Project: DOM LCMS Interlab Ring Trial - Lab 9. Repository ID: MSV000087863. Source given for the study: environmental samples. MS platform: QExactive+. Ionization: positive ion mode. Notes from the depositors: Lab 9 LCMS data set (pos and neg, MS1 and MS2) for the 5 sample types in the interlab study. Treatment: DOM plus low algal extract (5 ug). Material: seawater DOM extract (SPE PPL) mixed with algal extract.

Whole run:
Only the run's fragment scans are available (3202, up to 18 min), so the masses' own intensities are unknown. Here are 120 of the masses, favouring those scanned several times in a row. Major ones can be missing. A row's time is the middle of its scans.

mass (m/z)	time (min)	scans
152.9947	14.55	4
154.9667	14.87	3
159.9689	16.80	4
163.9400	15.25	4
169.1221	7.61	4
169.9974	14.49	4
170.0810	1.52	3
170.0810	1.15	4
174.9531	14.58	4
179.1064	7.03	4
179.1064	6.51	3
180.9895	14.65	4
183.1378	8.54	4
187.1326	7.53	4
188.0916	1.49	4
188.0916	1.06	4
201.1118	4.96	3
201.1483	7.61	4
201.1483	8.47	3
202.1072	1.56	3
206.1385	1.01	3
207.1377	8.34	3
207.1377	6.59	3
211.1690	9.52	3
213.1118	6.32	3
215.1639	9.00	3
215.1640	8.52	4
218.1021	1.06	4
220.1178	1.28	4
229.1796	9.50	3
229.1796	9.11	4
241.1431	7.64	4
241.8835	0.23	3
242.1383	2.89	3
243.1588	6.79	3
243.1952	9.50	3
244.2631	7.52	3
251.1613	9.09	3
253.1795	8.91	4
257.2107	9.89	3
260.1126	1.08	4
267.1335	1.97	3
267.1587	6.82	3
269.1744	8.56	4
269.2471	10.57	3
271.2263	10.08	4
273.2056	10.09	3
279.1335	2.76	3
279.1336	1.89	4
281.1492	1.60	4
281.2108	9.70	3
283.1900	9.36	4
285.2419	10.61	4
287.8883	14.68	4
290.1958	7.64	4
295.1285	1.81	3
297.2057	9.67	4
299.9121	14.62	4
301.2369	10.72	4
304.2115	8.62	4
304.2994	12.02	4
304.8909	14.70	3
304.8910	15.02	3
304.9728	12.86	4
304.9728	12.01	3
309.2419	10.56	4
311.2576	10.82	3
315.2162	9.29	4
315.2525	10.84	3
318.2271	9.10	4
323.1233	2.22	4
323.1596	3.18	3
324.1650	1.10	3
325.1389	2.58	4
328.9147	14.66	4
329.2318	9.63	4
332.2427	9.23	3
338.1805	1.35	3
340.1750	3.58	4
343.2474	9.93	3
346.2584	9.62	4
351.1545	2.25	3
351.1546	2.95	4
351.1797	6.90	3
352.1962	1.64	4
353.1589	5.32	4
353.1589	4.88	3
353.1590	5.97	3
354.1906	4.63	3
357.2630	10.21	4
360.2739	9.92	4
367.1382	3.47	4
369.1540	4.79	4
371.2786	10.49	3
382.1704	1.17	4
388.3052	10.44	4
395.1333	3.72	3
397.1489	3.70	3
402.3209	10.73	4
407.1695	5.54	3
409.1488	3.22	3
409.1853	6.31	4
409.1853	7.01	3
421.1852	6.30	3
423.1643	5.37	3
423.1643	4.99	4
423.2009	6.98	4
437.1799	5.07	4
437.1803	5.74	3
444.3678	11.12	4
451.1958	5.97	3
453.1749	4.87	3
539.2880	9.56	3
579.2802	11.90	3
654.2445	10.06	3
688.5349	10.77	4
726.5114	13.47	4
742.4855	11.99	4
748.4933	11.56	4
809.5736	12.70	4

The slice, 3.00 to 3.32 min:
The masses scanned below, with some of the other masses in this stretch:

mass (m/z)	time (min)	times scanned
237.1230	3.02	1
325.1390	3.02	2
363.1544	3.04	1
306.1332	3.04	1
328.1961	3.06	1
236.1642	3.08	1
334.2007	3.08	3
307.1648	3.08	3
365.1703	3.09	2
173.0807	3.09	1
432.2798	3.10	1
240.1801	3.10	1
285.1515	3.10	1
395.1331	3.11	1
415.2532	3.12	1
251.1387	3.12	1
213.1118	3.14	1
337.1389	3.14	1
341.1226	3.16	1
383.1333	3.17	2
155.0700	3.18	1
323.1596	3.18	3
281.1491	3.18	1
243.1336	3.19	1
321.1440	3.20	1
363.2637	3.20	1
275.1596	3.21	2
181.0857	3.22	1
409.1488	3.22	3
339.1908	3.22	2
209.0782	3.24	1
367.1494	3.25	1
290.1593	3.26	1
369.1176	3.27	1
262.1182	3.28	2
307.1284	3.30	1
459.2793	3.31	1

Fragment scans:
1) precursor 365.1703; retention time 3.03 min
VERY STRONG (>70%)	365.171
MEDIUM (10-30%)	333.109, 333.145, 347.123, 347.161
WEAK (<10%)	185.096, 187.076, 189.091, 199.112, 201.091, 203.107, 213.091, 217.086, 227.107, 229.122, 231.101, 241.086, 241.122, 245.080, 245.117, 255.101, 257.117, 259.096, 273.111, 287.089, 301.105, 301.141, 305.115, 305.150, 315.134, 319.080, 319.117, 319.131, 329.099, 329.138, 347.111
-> Likely formula C18H24N2O6 ([M+H]+, ion C18H25N2O6+). (p = 0.73).
Peak assignments:
  365.171 = C18H25N2O6+ precursor
  347.161 = C18H23N2O5+ (H2O lost)
  333.145 = C17H21N2O5+ (CH4O lost)
  315.134 = C17H19N2O4+
  305.150 = C16H21N2O4+ (C2H4O2 lost)
  255.101 = C16H15O3+
  245.117 = C15H17O3+
  241.122 = C16H17O2+
  241.086 = C15H13O3+
  231.101 = C14H15O3+
  229.122 = C15H17O2+
  227.107 = C15H15O2+
  217.086 = C13H13O3+
  213.091 = C14H13O2+
  203.107 = C13H15O2+
  201.091 = C13H13O2+
  199.112 = C14H15O+
  189.091 = C12H13O2+
  187.076 = C12H11O2+
  185.096 = C13H13O+

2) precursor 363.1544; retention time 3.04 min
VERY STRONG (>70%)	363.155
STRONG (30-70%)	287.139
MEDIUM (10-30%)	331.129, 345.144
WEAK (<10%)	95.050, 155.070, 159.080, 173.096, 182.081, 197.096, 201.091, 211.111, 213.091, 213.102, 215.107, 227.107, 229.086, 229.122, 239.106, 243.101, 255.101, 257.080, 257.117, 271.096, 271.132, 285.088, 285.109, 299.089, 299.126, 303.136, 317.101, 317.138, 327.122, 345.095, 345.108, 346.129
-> Likely formula C18H22N2O6 ([M+H]+, ion C18H23N2O6+). (p = 0.86).
Peak assignments:
  363.155 = C18H23N2O6+ precursor
  346.129 = C18H20NO6+ (NH3 lost)
  331.129 = C17H19N2O5+ (CH4O lost)
  287.139 = C16H19N2O3+ (C2H4O3 lost)
  285.109 = C12H17N2O6+ (C6H6 lost)
  285.088 = C15H13N2O4+
  257.117 = C16H17O3+
  243.101 = C15H15O3+
  239.106 = C16H15O2+
  229.122 = C15H17O2+
  229.086 = C14H13O3+
  227.107 = C15H15O2+
  215.107 = C14H15O2+
  213.102 = C13H13N2O+
  213.091 = C14H13O2+
  211.111 = C15H15O+
  201.091 = C13H13O2+
  197.096 = C14H13O+
  182.081 = C9H12NO3+
  173.096 = C12H13O+
  159.080 = C11H11O+
  155.070 = C8H11O3+
  95.050 = C6H7O+

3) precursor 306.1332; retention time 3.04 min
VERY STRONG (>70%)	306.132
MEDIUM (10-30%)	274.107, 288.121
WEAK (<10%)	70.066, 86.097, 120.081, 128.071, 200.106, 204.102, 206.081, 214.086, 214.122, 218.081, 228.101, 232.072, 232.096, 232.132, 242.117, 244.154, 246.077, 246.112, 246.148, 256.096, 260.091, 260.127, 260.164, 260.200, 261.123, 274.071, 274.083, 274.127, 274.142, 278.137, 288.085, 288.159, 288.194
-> Tentative composition C16H20NO5+. This ion alone may not settle the call.

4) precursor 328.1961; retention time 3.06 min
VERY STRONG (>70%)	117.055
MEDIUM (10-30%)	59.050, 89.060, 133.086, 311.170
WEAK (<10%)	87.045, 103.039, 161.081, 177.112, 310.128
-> [M+NH4]+ of C13H26O8, probably COC(=O)COCCOCCOCCOCCOCCO. (p = 0.73).
Peak assignments:
  177.112 = C8H17O4+ (*CCOCCOCCOCCO)
  161.081 = C7H13O4+
  133.086 = C6H13O3+ (*CCOCCOCCO)
  117.055 = C5H9O3+
  89.060 = C4H9O2+ (*CCOCCO)
  59.050 = C3H7O+
Structure candidates for C13H26O8 [M+NH4]+, most likely first:
  COC(=O)COCCOCCOCCOCCOCCO (73%)
  none of these (27%)

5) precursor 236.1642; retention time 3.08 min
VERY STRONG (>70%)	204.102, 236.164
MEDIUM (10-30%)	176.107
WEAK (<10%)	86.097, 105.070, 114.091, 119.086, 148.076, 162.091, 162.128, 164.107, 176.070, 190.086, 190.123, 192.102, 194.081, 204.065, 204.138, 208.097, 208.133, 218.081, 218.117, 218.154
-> Tentative composition C14H22NO2+.

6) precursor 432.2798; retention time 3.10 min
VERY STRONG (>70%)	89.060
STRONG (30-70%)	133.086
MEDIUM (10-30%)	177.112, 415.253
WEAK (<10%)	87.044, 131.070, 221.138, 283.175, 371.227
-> [M+NH4]+ of C18H38O10, probably Nonaethylene glycol, OCCOCCOCCOCCOCCOCCOCCOCCOCCO. (p = 0.88).
Peak assignments:
  177.112 = C8H17O4+ (*CCOCCOCCOCCO)
  133.086 = C6H13O3+ (*CCOCCOCCO)
  89.060 = C4H9O2+ (*CCOCCO)
  87.044 = C4H7O2+
Structure candidates for C18H38O10 [M+NH4]+, most likely first:
  Nonaethylene glycol, OCCOCCOCCOCCOCCOCCOCCOCCOCCO (88%)
  none of these (12%)

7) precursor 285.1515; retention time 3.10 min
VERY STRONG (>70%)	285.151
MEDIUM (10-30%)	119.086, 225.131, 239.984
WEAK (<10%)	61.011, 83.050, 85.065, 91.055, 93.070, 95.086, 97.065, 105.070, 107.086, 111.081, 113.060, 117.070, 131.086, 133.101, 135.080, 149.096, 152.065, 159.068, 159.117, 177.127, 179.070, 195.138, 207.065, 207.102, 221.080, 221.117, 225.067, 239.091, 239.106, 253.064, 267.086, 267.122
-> Tentative composition C15H25O3S+. (p = 0.85).
Peak assignments:
  285.151 = C15H25O3S+ precursor
  225.131 = C13H21OS+ (C2H4O2 lost)
  221.117 = C13H17O3+
  207.102 = C12H15O3+
  195.138 = C12H19O2+ (C3H6OS lost)
  179.070 = C10H11O3+
  177.127 = C12H17O+
  159.117 = C12H15+
  152.065 = C9H12S+•
  149.096 = C10H13O+
  135.080 = C9H11O+
  133.101 = C10H13+
  131.086 = C10H11+
  119.086 = C9H11+
  117.070 = C9H9+
  113.060 = C6H9O2+
  111.081 = C7H11O+
  107.086 = C8H11+
  105.070 = C8H9+
  97.065 = C6H9O+
  95.086 = C7H11+
  93.070 = C7H9+
  91.055 = C7H7+
  85.065 = C5H9O+
  83.050 = C5H7O+
  61.011 = C2H5S+

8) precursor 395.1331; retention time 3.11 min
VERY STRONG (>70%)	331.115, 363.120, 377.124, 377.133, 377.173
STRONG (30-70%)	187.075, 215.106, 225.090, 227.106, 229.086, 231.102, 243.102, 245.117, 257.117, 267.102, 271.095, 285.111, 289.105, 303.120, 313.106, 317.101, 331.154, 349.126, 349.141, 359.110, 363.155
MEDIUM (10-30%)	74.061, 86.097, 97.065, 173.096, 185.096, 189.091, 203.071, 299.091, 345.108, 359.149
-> Mass differences fit H2O to 377.124. Fragments with one fitting formula: 173.096 C12H13O+, 97.065 C6H9O+, 86.097 C5H12N+, 74.061 C3H8NO+.

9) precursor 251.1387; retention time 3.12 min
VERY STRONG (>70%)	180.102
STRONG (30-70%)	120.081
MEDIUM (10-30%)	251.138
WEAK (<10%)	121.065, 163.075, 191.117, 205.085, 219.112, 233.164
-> Tentatively COC(=O)C(Cc1ccccc1)NC(=O)C(C)N or a related isomer (C13H18N2O3, [M+H]+). (p = 0.64).
Peak assignments:
  251.138 = C13H19N2O3+ precursor
  180.102 = C10H14NO2+ (C3H5NO lost)
  163.075 = C10H11O2+ (C3H8N2O lost)
  120.081 = C8H10N+

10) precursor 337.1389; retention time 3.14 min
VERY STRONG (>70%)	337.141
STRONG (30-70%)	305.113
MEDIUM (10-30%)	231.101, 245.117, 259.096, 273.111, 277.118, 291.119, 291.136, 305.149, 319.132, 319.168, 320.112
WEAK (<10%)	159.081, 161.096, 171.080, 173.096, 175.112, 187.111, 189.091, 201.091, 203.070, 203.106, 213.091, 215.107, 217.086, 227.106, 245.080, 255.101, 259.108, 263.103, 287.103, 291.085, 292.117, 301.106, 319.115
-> Likely formula C16H20N2O6 ([M+H]+, ion C16H21N2O6+). (p = 0.77).
Peak assignments:
  337.141 = C16H21N2O6+ precursor
  305.113 = C15H17N2O5+ (CH4O lost)
  287.103 = C15H15N2O4+
  277.118 = C14H17N2O4+ (C2H4O2 lost)
  263.103 = C13H15N2O4+ (C3H6O2 lost)
  259.108 = C14H15N2O3+ (C2H6O3 lost)
  245.117 = C15H17O3+ (CH4N2O3 lost)
  231.101 = C14H15O3+
  227.106 = C15H15O2+
  217.086 = C13H13O3+
  215.107 = C14H15O2+
  213.091 = C14H13O2+
  203.106 = C13H15O2+
  203.070 = C12H11O3+
  201.091 = C13H13O2+
  189.091 = C12H13O2+
  187.111 = C13H15O+
  175.112 = C12H15O+
  173.096 = C12H13O+
  171.080 = C12H11O+
  161.096 = C11H13O+
  159.081 = C11H11O+

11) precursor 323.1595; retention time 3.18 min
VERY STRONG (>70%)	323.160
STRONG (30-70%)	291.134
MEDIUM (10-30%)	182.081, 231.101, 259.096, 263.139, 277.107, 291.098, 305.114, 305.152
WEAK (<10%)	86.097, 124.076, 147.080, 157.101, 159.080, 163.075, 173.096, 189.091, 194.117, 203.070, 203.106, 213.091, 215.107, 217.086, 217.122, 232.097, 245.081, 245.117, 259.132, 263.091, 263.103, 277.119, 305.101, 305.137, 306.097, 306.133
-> Tentative composition C16H23N2O5+. (p = 0.63).
Peak assignments:
  323.160 = C16H23N2O5+ precursor
  291.134 = C15H19N2O4+ (CH4O lost)
  277.119 = C14H17N2O4+ (C2H6O lost)
  277.107 = C15H17O5+ (CH6N2 lost)
  263.139 = C14H19N2O3+ (C2H4O2 lost)
  263.103 = C13H15N2O4+ (C3H8O lost)
  245.117 = C15H17O3+ (CH6N2O2 lost)
  245.081 = C14H13O4+
  232.097 = C13H14NO3+ (C3H9NO2 lost)
  231.101 = C14H15O3+ (C2H8N2O2 lost)
  217.122 = C14H17O2+
  217.086 = C13H13O3+
  215.107 = C14H15O2+
  213.091 = C14H13O2+
  203.106 = C13H15O2+
  203.070 = C12H11O3+
  194.117 = C11H16NO2+
  189.091 = C12H13O2+
  182.081 = C9H12NO3+
  173.096 = C12H13O+
  163.075 = C10H11O2+
  159.080 = C11H11O+
  157.101 = C12H13+
  147.080 = C10H11O+
  124.076 = C7H10NO+
  86.097 = C5H12N+

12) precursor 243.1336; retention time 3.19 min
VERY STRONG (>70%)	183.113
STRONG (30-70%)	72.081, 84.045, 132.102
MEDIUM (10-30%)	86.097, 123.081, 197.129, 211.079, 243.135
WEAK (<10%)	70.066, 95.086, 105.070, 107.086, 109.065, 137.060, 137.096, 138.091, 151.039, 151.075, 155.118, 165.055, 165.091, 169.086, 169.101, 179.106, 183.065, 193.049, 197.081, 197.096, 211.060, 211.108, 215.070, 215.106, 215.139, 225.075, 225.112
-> Likely formula C11H18N2O4 ([M+H]+, ion C11H19N2O4+). (p = 0.71). Class: Carboxylic acids and derivatives.
Peak assignments:
  243.135 = C11H19N2O4+ precursor
  211.108 = C10H15N2O3+ (CH4O lost)
  197.129 = C10H17N2O2+ (CH2O2 lost)
  183.113 = C9H15N2O2+ (C2H4O2 lost)
  183.065 = C9H11O4+ (C2H8N2 lost)
  165.055 = C9H9O3+
  155.118 = C8H15N2O+ (C3H4O3 lost)
  151.075 = C9H11O2+ (C2H8N2O2 lost)
  138.091 = C8H12NO+
  132.102 = C6H14NO2+
  123.081 = C8H11O+
  95.086 = C7H11+
  86.097 = C5H12N+
  84.045 = C4H6NO+
  72.081 = C4H10N+
  70.066 = C4H8N+

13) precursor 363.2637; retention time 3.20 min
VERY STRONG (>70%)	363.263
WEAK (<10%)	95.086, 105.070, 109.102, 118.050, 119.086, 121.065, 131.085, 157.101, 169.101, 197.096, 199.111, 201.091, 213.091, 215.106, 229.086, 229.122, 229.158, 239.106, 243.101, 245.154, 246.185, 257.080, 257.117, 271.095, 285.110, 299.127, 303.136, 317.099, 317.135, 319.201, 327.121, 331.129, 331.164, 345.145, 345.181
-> Fragments with one fitting formula: 131.085 C10H11+, 121.065 C8H9O+, 119.086 C9H11+, 118.050 C4H8NO3+, 109.102 C8H13+, 105.070 C8H9+, 95.086 C7H11+.

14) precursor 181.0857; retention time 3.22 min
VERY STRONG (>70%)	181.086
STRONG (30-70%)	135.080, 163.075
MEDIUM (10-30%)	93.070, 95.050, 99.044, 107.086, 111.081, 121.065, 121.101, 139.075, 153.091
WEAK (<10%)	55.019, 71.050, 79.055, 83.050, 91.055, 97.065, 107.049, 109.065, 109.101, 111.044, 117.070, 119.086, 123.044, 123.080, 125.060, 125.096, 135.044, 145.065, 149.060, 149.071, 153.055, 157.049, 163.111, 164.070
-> The ion is C10H13O3+. (p = 1.00).
Peak assignments:
  181.086 = C10H13O3+ precursor
  163.075 = C10H11O2+ (H2O lost)
  153.091 = C9H13O2+ (CO lost)
  153.055 = C8H9O3+ (C2H4 lost)
  149.060 = C9H9O2+ (CH4O lost)
  145.065 = C10H9O+ (2 H2O lost)
  139.075 = C8H11O2+ (C2H2O lost)
  135.080 = C9H11O+ (CH2O2 lost)
  135.044 = C8H7O2+ (C2H6O lost)
  125.096 = C8H13O+ (C2O2 lost)
  125.060 = C7H9O2+ (C3H4O lost)
  123.080 = C8H11O+ (C2H2O2 lost)
  123.044 = C7H7O2+ (C3H6O lost)
  121.065 = C8H9O+ (C2H4O2 lost)
  119.086 = C9H11+ (CH2O3 lost)
  117.070 = C9H9+ (CH2O2 + H2O lost)
  111.081 = C7H11O+ (C3H2O2 lost)
  111.044 = C6H7O2+ (C4H6O lost)
  109.101 = C8H13+ (C2O3 lost)
  109.065 = C7H9O+ (C3H4O2 lost)
  107.086 = C8H11+ (C2H2O3 lost)
  107.049 = C7H7O+ (C3H6O2 lost)
  99.044 = C5H7O2+ (C5H6O lost)
  97.065 = C6H9O+ (C4H4O2 lost)
  95.050 = C6H7O+ (C4H6O2 lost)
  93.070 = C7H9+ (C3H4O3 lost)
  91.055 = C7H7+ (C3H6O3 lost)
  83.050 = C5H7O+ (C5H6O2 lost)
  79.055 = C6H7+
  71.050 = C4H7O+
  55.019 = C3H3O+

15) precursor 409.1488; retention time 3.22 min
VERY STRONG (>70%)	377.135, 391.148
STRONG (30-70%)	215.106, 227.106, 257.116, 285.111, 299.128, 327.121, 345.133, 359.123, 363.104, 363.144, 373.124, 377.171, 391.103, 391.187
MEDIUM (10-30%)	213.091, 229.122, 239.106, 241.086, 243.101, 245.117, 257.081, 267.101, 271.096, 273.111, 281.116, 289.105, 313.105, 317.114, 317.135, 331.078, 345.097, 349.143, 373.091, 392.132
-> Tentative composition C20H25O9+.

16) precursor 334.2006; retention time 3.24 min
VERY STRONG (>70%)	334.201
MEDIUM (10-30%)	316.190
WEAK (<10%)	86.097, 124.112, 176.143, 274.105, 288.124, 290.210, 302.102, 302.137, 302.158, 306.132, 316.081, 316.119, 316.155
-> The ion is C19H28NO4+.

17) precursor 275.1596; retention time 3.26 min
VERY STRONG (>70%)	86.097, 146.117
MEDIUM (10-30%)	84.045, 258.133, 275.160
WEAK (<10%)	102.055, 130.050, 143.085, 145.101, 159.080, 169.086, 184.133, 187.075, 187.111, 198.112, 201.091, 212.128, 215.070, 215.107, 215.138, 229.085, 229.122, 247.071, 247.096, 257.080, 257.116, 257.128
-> Likely formula C12H22N2O5 ([M+H]+, ion C12H23N2O5+). (p = 0.97).
Peak assignments:
  275.160 = C12H23N2O5+ precursor
  258.133 = C12H20NO5+ (NH3 lost)
  212.128 = C11H18NO3+ (CH5NO2 lost)
  198.112 = C10H16NO3+ (C2H7NO2 lost)
  184.133 = C10H18NO2+ (C2H5NO3 lost)
  146.117 = C7H16NO2+
  130.050 = C5H8NO3+
  86.097 = C5H12N+
  84.045 = C4H6NO+
Structure candidates for C12H22N2O5 [M+H]+, most likely first:
  COC(=O)C(CC(C)C)NC(=O)CCC(N)C(=O)O (in silico) (23%)
  none of these (77%)

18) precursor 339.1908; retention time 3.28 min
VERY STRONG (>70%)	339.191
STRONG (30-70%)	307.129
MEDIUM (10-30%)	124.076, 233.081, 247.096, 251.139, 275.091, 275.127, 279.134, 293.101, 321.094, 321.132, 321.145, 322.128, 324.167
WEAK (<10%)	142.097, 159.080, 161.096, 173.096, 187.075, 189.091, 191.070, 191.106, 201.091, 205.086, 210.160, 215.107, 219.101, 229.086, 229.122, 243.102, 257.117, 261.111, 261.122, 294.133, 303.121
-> Tentative composition C17H27N2O5+. This scan alone may not settle the call.

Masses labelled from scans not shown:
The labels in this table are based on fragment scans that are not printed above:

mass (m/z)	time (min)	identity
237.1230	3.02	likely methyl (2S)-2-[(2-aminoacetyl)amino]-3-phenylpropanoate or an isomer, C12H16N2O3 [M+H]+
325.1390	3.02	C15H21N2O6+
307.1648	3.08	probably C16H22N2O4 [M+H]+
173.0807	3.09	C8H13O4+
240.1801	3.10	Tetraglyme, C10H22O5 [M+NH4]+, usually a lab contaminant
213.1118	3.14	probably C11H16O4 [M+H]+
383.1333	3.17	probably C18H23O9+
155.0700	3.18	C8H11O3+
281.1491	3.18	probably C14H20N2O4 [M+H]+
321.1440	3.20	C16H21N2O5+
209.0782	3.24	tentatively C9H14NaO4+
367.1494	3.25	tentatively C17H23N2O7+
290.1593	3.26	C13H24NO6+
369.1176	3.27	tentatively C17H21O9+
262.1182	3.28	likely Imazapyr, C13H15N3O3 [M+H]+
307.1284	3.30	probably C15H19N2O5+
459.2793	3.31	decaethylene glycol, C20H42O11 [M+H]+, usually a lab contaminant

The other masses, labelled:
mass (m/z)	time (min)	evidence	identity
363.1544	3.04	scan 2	probably C18H22N2O6 [M+H]+
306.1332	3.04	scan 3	tentatively C16H20NO5+
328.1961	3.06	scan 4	likely COC(=O)COCCOCCOCCOCCOCCO, C13H26O8 [M+NH4]+, usually a lab contaminant
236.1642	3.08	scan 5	tentatively C14H22NO2+
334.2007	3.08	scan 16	probably C19H28NO4+
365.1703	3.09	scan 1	probably C18H24N2O6 [M+H]+
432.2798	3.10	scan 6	likely Nonaethylene glycol, C18H38O10 [M+NH4]+, usually a lab contaminant
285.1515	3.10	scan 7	tentatively C15H25O3S+
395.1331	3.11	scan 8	unknown
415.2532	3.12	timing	probably [M+H]+ of the molecule that gives 432.2798 (likely Nonaethylene glycol), usually a lab contaminant
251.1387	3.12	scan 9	tentatively COC(=O)C(Cc1ccccc1)NC(=O)C(C)N or an isomer, C13H18N2O3 [M+H]+
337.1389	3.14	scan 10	probably C16H20N2O6 [M+H]+
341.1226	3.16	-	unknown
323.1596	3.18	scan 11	tentatively C16H23N2O5+
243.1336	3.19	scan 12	probably C11H18N2O4 [M+H]+
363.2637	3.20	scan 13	unknown
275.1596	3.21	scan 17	probably C12H22N2O5 [M+H]+
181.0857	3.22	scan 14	C10H13O3+
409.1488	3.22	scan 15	tentatively C20H25O9+
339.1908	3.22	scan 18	tentatively C17H27N2O5+

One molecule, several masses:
- At 3.10 min, 2 masses probably come from one molecule, likely Nonaethylene glycol (C18H38O10), usually a lab contaminant: 432.2798 [M+NH4]+ and 415.2532 [M+H]+.